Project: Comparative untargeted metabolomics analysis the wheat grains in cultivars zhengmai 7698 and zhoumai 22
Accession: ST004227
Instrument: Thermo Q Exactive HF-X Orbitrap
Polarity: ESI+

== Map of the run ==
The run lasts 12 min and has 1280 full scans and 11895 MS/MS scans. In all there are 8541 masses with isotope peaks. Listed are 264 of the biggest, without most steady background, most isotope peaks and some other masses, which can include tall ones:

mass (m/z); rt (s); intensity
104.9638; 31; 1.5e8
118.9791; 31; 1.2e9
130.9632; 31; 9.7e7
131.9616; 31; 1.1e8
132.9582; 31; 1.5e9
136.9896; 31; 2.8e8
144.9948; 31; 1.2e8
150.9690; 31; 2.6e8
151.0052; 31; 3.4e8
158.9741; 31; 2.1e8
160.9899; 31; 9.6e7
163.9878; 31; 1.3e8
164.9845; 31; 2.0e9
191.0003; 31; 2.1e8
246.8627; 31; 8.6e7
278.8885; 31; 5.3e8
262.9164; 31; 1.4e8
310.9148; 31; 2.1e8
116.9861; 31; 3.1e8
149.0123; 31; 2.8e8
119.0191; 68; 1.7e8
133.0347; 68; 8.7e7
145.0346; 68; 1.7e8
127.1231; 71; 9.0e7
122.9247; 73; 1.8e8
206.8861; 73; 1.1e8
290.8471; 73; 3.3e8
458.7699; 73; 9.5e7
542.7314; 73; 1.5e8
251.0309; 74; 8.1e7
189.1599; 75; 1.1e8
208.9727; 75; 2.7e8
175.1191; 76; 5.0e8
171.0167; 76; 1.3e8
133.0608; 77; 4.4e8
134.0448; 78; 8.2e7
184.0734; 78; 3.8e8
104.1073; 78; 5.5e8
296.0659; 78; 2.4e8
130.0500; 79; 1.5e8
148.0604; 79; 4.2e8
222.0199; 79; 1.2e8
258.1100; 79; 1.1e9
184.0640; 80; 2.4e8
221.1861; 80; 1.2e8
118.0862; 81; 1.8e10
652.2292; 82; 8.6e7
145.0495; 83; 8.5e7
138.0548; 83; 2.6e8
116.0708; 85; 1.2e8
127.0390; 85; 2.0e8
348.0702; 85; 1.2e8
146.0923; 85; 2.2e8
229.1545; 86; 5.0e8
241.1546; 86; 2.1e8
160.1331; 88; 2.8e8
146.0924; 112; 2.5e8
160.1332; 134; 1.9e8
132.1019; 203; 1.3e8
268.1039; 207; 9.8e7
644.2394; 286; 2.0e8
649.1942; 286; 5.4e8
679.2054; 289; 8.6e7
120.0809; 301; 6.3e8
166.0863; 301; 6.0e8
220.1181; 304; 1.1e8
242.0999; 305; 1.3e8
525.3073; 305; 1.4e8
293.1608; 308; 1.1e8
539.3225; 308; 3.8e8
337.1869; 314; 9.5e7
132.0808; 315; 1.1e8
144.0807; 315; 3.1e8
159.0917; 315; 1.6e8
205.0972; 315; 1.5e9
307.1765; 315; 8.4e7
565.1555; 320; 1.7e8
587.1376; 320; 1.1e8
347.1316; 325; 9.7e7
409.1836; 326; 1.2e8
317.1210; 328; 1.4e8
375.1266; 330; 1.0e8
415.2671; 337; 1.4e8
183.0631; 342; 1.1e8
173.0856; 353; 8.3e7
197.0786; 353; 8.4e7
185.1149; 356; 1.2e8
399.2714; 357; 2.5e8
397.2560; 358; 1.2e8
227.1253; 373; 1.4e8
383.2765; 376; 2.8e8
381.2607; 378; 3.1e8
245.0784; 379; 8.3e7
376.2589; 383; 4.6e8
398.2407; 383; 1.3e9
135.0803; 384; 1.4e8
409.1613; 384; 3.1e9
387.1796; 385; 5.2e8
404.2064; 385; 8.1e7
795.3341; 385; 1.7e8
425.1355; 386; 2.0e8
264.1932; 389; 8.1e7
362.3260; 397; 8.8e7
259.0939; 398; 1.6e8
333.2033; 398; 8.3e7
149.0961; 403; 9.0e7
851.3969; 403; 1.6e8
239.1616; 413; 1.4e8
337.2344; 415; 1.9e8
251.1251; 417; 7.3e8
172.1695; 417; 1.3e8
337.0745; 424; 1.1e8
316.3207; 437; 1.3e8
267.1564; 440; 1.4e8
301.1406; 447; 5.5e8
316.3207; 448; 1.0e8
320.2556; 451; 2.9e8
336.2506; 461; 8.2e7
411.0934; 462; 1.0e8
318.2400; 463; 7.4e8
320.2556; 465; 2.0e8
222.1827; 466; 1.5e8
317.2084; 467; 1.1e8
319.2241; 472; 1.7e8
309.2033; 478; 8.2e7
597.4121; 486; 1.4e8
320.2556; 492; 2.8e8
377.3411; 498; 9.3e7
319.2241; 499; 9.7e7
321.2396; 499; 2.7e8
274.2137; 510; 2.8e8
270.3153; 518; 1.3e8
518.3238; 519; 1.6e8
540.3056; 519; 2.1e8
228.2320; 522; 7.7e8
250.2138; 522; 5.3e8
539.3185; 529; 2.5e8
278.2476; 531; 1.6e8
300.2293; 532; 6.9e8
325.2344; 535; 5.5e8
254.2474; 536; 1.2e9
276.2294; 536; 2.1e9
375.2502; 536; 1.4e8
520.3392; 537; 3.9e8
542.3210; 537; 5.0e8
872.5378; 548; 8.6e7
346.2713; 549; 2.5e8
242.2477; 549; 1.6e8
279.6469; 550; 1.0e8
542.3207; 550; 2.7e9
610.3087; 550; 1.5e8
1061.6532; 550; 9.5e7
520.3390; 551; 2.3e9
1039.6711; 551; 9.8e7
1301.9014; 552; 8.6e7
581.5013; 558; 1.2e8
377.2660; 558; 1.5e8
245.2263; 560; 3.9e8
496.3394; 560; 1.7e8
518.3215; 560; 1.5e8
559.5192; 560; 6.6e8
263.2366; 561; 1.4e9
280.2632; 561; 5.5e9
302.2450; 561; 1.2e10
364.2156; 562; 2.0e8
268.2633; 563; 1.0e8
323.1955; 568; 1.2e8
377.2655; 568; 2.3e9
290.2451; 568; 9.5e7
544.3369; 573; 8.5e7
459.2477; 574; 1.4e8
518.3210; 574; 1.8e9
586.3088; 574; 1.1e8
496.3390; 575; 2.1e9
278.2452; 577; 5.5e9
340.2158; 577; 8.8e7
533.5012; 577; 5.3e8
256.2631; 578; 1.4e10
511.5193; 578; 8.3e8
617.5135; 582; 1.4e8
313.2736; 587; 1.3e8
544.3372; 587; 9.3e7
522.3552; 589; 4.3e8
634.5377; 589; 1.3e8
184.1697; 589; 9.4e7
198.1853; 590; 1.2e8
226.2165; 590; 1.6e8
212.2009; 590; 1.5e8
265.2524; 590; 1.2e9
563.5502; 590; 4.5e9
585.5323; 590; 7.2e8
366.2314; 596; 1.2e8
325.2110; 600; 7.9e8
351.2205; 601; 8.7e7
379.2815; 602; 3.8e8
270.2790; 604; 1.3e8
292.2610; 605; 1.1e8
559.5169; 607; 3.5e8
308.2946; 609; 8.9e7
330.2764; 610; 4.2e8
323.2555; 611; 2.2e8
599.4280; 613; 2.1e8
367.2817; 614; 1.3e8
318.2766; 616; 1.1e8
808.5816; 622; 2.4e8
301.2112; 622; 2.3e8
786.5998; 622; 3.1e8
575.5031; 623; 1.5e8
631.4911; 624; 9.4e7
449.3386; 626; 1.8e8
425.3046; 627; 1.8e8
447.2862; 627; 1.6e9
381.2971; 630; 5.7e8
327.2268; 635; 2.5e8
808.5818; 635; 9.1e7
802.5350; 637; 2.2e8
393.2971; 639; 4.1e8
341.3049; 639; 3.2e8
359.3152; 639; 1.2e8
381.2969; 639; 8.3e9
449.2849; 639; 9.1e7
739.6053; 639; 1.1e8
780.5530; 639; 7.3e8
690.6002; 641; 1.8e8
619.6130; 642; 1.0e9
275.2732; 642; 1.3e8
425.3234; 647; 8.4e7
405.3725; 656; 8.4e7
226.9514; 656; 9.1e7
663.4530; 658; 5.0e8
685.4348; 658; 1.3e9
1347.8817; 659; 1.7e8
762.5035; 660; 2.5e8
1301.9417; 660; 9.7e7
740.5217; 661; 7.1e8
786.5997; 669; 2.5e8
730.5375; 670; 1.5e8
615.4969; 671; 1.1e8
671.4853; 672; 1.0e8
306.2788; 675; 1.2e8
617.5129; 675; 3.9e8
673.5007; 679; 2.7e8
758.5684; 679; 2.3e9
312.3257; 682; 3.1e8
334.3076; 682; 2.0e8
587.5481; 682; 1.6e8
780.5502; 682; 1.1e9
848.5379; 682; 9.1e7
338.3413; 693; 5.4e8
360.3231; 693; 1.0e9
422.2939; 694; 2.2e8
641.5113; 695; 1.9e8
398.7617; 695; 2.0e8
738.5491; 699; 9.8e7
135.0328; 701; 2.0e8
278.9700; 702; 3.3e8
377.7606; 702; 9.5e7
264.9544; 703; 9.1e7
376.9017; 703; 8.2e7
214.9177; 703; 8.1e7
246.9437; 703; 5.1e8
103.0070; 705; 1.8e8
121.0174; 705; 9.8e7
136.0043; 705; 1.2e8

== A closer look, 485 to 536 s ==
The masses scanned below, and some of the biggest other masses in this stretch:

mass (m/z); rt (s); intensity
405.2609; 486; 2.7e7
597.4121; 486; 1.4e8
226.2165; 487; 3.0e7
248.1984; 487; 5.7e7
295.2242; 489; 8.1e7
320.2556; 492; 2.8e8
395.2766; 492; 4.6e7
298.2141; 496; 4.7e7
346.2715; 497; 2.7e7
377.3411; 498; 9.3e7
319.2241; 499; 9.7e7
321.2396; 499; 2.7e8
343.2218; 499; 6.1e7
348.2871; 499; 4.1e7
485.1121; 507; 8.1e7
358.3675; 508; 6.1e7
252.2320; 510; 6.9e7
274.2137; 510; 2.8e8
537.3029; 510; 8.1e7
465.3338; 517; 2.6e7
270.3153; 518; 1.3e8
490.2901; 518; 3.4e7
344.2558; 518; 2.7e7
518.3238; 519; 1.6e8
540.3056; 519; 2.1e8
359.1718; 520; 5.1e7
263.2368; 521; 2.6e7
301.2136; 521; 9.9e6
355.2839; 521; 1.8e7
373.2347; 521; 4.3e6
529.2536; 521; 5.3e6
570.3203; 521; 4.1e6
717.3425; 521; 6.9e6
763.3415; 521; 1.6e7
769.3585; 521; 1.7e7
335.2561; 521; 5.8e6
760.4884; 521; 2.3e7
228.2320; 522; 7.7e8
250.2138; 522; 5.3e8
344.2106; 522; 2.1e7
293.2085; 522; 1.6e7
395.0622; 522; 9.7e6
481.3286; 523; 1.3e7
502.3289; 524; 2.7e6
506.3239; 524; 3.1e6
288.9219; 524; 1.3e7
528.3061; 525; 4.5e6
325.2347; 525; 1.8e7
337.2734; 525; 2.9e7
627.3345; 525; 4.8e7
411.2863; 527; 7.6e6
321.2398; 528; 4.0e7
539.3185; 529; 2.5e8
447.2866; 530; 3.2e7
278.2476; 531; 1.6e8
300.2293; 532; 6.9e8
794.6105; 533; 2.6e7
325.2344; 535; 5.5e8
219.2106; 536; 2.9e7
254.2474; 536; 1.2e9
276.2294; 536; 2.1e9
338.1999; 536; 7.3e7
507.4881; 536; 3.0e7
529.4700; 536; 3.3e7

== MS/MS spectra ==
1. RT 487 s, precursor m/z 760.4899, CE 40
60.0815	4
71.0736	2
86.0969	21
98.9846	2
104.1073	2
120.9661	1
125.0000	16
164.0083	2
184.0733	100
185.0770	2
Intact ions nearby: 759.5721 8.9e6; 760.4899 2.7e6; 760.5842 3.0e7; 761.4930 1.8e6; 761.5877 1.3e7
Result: Tentative composition C41H72NNaO8P+. Class: Glycerophospholipids. A better scan would help confirm this. The spectrum may be mixed.
Annotated peaks:
- 86.0969 C5H12N+

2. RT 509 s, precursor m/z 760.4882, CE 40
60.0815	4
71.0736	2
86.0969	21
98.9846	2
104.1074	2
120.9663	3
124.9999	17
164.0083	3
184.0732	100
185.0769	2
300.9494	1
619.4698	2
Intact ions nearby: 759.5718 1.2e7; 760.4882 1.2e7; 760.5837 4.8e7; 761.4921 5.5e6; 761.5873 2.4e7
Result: Tentative composition C41H72NNaO8P+. Class: Glycerophospholipids. A better scan would help confirm this. The spectrum may be mixed.
Annotated peaks:
- 86.0969 C5H12N+

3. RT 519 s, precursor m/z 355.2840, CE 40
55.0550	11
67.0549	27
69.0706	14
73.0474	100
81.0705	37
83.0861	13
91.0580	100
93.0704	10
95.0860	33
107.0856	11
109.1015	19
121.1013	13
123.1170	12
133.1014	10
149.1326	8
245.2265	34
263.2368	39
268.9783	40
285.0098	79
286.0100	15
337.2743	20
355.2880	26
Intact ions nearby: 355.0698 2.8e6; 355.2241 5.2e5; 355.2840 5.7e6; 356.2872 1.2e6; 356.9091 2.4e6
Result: Likely formula C21H38O4 ([M+H]+, ion C21H39O4+).

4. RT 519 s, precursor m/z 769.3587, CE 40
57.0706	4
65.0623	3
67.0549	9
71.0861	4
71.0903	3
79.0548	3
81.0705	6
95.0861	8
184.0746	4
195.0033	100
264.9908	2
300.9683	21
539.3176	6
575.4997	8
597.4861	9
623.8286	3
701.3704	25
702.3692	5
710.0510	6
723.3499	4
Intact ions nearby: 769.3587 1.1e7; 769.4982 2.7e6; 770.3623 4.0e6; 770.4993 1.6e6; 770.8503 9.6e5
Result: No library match. Formula: undetermined. Low-mass fragments fit 95.0861 C7H11+, 81.0705 C6H9+, 67.0549 C5H7+.

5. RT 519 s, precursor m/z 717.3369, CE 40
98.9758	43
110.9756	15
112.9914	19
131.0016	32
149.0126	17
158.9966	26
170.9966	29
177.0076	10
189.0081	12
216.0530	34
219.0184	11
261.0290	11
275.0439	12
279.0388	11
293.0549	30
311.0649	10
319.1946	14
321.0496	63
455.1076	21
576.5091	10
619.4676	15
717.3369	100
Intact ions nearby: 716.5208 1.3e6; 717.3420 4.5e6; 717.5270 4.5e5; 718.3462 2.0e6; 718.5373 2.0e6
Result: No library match. Formula: undetermined.

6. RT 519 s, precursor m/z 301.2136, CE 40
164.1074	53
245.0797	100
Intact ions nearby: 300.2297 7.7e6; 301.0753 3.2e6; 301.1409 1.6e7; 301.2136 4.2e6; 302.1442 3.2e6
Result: Tentative composition C18H30NaO2+. Another ion of the same compound would help confirm this. The spectrum may be mixed.

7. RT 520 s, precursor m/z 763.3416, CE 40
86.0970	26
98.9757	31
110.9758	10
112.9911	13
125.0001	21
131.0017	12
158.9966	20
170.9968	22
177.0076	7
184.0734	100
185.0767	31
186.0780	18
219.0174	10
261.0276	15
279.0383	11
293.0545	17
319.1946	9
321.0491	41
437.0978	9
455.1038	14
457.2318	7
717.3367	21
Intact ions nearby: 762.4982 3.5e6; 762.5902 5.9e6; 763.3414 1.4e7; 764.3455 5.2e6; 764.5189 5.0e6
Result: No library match. Formula: undetermined. Losses from the precursor: CH2O2 to 717.3367. Low-mass fragments fit 86.0970 C5H12N+.

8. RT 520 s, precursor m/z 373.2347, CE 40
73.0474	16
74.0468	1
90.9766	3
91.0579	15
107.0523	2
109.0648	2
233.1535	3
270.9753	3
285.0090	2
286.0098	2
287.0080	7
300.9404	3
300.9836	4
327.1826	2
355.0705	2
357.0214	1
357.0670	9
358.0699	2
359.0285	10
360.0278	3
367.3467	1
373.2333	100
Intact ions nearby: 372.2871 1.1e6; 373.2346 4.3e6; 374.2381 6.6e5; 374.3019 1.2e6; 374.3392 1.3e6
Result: Probably not a sample metabolite as such: calcium adduct ion, CaC15H38N2O4Na+.

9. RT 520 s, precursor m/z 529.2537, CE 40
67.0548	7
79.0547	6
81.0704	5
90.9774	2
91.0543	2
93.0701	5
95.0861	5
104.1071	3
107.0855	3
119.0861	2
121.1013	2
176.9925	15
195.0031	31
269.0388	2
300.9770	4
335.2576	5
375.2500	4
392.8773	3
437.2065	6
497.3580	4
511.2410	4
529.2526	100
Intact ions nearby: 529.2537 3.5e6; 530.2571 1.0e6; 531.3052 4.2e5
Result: Probably LPG 18:3, C24H43O9P, as [M+Na]+.
Annotated peaks:
- 529.2526 precursor
- 437.2065 C21H35NaO6P+ loss of C3H8O3
- 375.2500 C21H36NaO4+ loss of C3H7O5P
- 195.0031 C3H9NaO6P+
- 176.9925 C3H7NaO5P+
- 121.1013 C9H13+
- 119.0861 C9H11+
- 107.0855 C8H11+
- 95.0861 C7H11+
- 93.0701 C7H9+
- 91.0543 C7H7+
- 81.0704 C6H9+
- 79.0547 C6H7+
- 67.0548 C5H7+

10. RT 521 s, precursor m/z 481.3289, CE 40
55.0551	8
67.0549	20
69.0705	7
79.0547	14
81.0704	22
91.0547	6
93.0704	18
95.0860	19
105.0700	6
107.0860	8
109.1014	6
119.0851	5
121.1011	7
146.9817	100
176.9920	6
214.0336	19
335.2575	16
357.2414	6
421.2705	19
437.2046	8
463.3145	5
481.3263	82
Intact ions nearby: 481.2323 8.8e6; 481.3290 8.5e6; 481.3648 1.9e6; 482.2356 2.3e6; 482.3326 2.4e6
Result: Composition C29H46NaO4+; not identified further. Another ion of the same compound would help confirm this. The spectrum may be mixed.
Annotated peaks:
- 481.3263 precursor
- 421.2705 C26H38NaO3+ loss of C3H8O
- 357.2414 C21H34NaO3+ loss of C8H12O
- 121.1011 C9H13+
- 119.0851 C9H11+
- 109.1014 C8H13+
- 107.0860 C8H11+
- 105.0700 C8H9+
- 95.0860 C7H11+
- 93.0704 C7H9+
- 91.0547 C7H7+
- 81.0704 C6H9+
- 79.0547 C6H7+
- 69.0705 C5H9+
- 67.0549 C5H7+
- 55.0551 C4H7+

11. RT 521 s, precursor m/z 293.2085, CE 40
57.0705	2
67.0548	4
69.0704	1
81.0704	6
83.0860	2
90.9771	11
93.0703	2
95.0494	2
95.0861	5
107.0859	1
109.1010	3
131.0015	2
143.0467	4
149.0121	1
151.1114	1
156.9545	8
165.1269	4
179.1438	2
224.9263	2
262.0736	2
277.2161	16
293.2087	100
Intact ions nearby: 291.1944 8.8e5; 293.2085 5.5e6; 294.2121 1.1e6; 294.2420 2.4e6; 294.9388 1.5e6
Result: Tentative composition C16H30NaO3+. Another ion of the same compound would help confirm this.

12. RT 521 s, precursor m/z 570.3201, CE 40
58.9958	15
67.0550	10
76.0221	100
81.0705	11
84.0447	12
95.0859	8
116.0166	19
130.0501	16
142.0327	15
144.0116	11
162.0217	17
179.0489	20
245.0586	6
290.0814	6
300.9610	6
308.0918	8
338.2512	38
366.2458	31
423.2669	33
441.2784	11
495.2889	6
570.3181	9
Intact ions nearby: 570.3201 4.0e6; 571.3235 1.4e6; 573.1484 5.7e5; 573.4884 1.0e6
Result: Likely formula C28H47N3O7S ([M+H]+, ion C28H48N3O7S+).
Ranked candidates for C28H47N3O7S [M+H]+:
- CCCCCC=CCC=CCCCCCCCC(=O)SCC(NC(=O)CCC(N)C(=O)O)C(=O)NCC(=O)O: 0.13
- CCCCCC=CCC=CCCCCCCCC(=O)NC(CCC(=O)NC(CS)C(=O)NCC(=O)O)C(=O)O (in silico): 0.06
- none of these: 0.81
Annotated peaks:
- 570.3181 precursor
- 495.2889 C26H43N2O5S+ loss of C2H5NO2
- 441.2784 C23H41N2O4S+ loss of C5H7NO3
- 366.2458 C21H36NO2S+
- 338.2512 C20H36NOS+
- 144.0116 C5H6NO2S+
- 142.0327 C6H8NOS+
- 130.0501 C5H8NO3+
- 116.0166 C4H6NOS+
- 95.0859 C7H11+
- 84.0447 C4H6NO+
- 81.0705 C6H9+
- 76.0221 C2H6NS+
- 67.0550 C5H7+
- 58.9958 C2H3S+

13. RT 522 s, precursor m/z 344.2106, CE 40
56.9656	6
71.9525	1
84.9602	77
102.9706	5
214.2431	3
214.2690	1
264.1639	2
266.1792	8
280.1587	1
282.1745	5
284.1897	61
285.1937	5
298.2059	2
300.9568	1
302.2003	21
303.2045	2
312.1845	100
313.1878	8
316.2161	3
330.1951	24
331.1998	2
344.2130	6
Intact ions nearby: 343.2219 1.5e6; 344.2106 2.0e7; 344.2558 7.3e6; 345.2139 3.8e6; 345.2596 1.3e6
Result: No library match. Formula: undetermined. Losses from the precursor: CH4O to 312.1845, C2H2O to 302.2003, C2H4O2 to 284.1897.

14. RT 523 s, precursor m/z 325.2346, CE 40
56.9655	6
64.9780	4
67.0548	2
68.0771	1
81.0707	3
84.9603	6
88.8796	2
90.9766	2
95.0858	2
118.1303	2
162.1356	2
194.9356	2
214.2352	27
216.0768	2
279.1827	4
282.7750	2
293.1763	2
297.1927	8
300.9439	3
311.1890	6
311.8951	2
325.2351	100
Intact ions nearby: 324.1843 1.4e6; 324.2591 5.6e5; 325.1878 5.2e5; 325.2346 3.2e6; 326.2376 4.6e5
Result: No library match. Formula: undetermined. Low-mass fragments fit 95.0858 C7H11+, 81.0707 C6H9+, 67.0548 C5H7+.

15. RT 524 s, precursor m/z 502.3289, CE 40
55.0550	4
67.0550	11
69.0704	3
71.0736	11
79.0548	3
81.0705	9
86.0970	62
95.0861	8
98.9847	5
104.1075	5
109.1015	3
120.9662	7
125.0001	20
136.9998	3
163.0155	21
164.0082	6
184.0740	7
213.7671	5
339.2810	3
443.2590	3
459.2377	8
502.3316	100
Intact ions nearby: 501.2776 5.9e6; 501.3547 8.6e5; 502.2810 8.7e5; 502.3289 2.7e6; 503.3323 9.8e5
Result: Likely formula C26H48NO6P ([M+H]+, ion C26H49NO6P+). Class: Glycerophospholipids.
Annotated peaks:
- 502.3316 precursor
- 184.0740 C5H15NO4P+
- 163.0155 C5H8O4P+
- 136.9998 C3H6O4P+
- 125.0001 C2H6O4P+
- 109.1015 C8H13+
- 104.1075 C5H14NO+
- 98.9847 H4O4P+
- 95.0861 C7H11+
- 86.0970 C5H12N+
- 81.0705 C6H9+
- 79.0548 C6H7+
- 69.0704 C5H9+
- 67.0550 C5H7+
- 55.0550 C4H7+

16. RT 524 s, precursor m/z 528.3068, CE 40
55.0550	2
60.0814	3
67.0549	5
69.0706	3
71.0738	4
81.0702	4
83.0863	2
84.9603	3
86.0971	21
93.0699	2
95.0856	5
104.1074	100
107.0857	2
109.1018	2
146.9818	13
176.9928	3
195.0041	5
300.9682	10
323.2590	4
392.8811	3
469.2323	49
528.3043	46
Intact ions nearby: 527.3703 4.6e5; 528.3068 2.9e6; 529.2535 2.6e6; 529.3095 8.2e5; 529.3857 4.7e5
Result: Likely formula C25H48NO7P ([M+Na]+, ion C25H48NNaO7P+). Class: Glycerophospholipids.
Annotated peaks:
- 528.3043 precursor
- 469.2323 C22H39NaO7P+ loss of C3H9N
- 195.0041 C3H9NaO6P+
- 146.9818 C2H5NaO4P+
- 104.1074 C5H14NO+
- 95.0856 C7H11+
- 86.0971 C5H12N+
- 67.0549 C5H7+

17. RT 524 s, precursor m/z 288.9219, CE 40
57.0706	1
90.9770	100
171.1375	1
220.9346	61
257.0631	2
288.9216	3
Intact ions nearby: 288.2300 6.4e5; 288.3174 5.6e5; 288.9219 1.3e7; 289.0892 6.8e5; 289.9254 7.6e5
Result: Reads as inorganic or metal-containing ion.

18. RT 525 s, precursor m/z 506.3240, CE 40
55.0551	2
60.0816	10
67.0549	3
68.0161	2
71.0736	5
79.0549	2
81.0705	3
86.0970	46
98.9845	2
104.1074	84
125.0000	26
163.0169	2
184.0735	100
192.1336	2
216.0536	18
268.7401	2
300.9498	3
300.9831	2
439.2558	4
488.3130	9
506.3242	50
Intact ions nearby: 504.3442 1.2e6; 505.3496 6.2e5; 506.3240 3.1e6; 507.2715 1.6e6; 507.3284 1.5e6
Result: Appears at about the same time as scan 16, and together they fit one molecule, C25H48NO7P, as [M+Na]+ there and [M+H]+ here. Lipid: LPC 17:2 (C25H48NO7P, [M+H]+). The chain is known only by its carbons and double bonds.
Annotated peaks:
- 506.3242 precursor
- 488.3130 C25H47NO6P+ loss of H2O
- 184.0735 C5H15NO4P+
- 125.0000 C2H6O4P+
- 104.1074 C5H14NO+
- 86.0970 C5H12N+
- 60.0816 C3H10N+

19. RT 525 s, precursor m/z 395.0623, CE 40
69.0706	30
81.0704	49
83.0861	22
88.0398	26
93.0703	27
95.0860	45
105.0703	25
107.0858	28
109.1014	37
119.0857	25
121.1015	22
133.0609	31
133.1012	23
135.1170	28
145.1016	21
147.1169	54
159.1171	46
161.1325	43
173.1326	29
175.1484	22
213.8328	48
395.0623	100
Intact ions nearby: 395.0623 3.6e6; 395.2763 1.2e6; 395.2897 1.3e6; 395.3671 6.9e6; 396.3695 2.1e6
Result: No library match. Formula: undetermined. Low-mass fragments fit 173.1326 C13H17+, 161.1325 C12H17+, 159.1171 C12H15+, 147.1169 C11H15+, 145.1016 C11H13+, 135.1170 C10H15+, 133.1012 C10H13+, 121.1015 C9H13+, 119.0857 C9H11+, 109.1014 C8H13+, 107.0858 C8H11+, 105.0703 C8H9+, 95.0860 C7H11+, 93.0703 C7H9+, 88.0398 C3H6NO2+, 83.0861 C6H11+, 81.0704 C6H9+, 69.0706 C5H9+. The spectrum may be mixed.

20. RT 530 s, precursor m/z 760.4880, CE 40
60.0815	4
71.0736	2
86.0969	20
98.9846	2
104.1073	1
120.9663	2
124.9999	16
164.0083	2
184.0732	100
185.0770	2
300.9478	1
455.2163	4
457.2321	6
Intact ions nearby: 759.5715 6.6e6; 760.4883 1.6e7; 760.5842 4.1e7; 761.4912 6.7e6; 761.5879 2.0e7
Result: Tentative composition C41H72NNaO8P+. Class: Glycerophospholipids. A better scan would help confirm this. The spectrum may be mixed.
Annotated peaks:
- 457.2321 C21H39NaO7P+
- 86.0969 C5H12N+

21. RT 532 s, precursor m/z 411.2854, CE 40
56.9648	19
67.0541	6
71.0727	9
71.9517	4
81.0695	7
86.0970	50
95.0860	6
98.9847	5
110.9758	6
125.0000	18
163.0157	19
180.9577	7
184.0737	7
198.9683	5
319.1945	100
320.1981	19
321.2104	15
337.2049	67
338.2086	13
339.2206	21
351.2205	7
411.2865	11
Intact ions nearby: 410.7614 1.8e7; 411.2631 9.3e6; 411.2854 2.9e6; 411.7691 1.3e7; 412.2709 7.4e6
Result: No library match. Tentative formulas, best first: C22H39N2O5+ 0.11. Low-mass fragments fit 95.0860 C7H11+, 86.0970 C5H12N+, 81.0695 C6H9+, 67.0541 C5H7+. The spectrum may be mixed.

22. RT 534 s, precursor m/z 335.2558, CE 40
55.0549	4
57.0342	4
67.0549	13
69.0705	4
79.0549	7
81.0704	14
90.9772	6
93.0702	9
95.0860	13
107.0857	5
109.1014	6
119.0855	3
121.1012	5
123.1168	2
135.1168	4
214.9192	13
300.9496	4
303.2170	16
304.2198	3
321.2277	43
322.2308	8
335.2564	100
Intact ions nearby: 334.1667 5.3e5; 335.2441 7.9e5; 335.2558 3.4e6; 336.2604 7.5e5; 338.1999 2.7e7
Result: Composition C19H36NaO3+; not identified further. Another ion of the same compound would help confirm this.

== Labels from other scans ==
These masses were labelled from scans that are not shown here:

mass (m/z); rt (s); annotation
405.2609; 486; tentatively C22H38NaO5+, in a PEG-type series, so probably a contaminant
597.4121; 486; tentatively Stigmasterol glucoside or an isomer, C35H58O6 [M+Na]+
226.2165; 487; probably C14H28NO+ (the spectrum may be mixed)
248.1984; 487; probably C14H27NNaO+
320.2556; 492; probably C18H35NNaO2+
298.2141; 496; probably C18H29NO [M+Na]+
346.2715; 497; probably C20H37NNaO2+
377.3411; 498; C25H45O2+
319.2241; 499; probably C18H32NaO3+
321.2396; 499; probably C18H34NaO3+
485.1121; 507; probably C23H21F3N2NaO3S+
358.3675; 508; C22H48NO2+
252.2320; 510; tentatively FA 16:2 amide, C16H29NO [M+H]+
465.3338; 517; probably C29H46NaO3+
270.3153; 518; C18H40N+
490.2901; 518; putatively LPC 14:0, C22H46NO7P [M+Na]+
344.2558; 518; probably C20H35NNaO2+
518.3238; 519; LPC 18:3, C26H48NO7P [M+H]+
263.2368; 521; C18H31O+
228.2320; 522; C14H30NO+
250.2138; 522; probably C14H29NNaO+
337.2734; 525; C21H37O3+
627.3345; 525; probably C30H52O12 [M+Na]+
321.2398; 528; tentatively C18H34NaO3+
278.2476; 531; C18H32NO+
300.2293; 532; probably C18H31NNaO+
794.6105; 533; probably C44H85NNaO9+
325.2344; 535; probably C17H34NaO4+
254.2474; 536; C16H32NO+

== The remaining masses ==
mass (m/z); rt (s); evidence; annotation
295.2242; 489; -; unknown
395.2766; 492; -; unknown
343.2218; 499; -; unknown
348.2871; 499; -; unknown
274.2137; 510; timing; probably [M+Na]+ of the molecule that gives 252.2320 (tentatively FA 16:2 amide)
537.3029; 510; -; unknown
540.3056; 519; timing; probably [M+Na]+ of the molecule that gives 518.3238 (LPC 18:3)
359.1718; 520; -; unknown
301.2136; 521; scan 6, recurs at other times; tentatively C18H30NaO2+ (the spectrum may be mixed) (perhaps background, or a peak's tail)
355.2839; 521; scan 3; probably C21H38O4 [M+H]+
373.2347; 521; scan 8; probably a calcium adduct ion
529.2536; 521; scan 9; likely LPG 18:3, C24H43O9P [M+Na]+
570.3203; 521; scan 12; probably C28H47N3O7S [M+H]+
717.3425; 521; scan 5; unknown
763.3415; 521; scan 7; unknown
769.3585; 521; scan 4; unknown
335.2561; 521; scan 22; probably C19H36NaO3+
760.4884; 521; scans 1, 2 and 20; tentatively C41H72NNaO8P+ (the spectrum may be mixed)
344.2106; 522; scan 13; unknown
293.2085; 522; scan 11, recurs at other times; tentatively C16H30NaO3+ (perhaps background, or a peak's tail)
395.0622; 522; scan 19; unknown
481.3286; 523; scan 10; probably C29H46NaO4+ (the spectrum may be mixed)
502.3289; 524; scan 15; probably C26H48NO6P [M+H]+
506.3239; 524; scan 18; LPC 17:2, C25H48NO7P [M+H]+
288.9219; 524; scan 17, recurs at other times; probably an inorganic or metal-containing ion (perhaps background, or a peak's tail)
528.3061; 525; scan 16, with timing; probably [M+Na]+ of the molecule that gives 506.3239 (LPC 17:2)
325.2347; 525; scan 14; unknown
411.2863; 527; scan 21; unknown
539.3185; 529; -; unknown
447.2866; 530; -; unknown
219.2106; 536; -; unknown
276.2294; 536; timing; probably [M+Na]+ of the molecule that gives 254.2474 (C16H31NO)
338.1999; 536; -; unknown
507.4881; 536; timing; probably [2M+H]+ of the molecule that gives 254.2474 (C16H31NO)
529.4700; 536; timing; probably [2M+Na]+ of the molecule that gives 254.2474 (C16H31NO)

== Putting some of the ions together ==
- At 510 s, 2 masses probably come from one molecule, tentatively FA 16:2 amide (C16H29NO): 252.2320 [M+H]+ and 274.2137 [M+Na]+.
- At 519 s, 2 masses probably come from one molecule, LPC 18:3 (C26H48NO7P): 518.3238 [M+H]+ and 540.3056 [M+Na]+.
- At 524 s, 2 masses probably come from one molecule, LPC 17:2 (C25H48NO7P): 506.3239 [M+H]+ and 528.3061 [M+Na]+.
- At 536 s, 4 masses probably come from one molecule, C16H31NO: 254.2474 [M+H]+, 276.2294 [M+Na]+, 507.4881 [2M+H]+ and 529.4700 [2M+Na]+.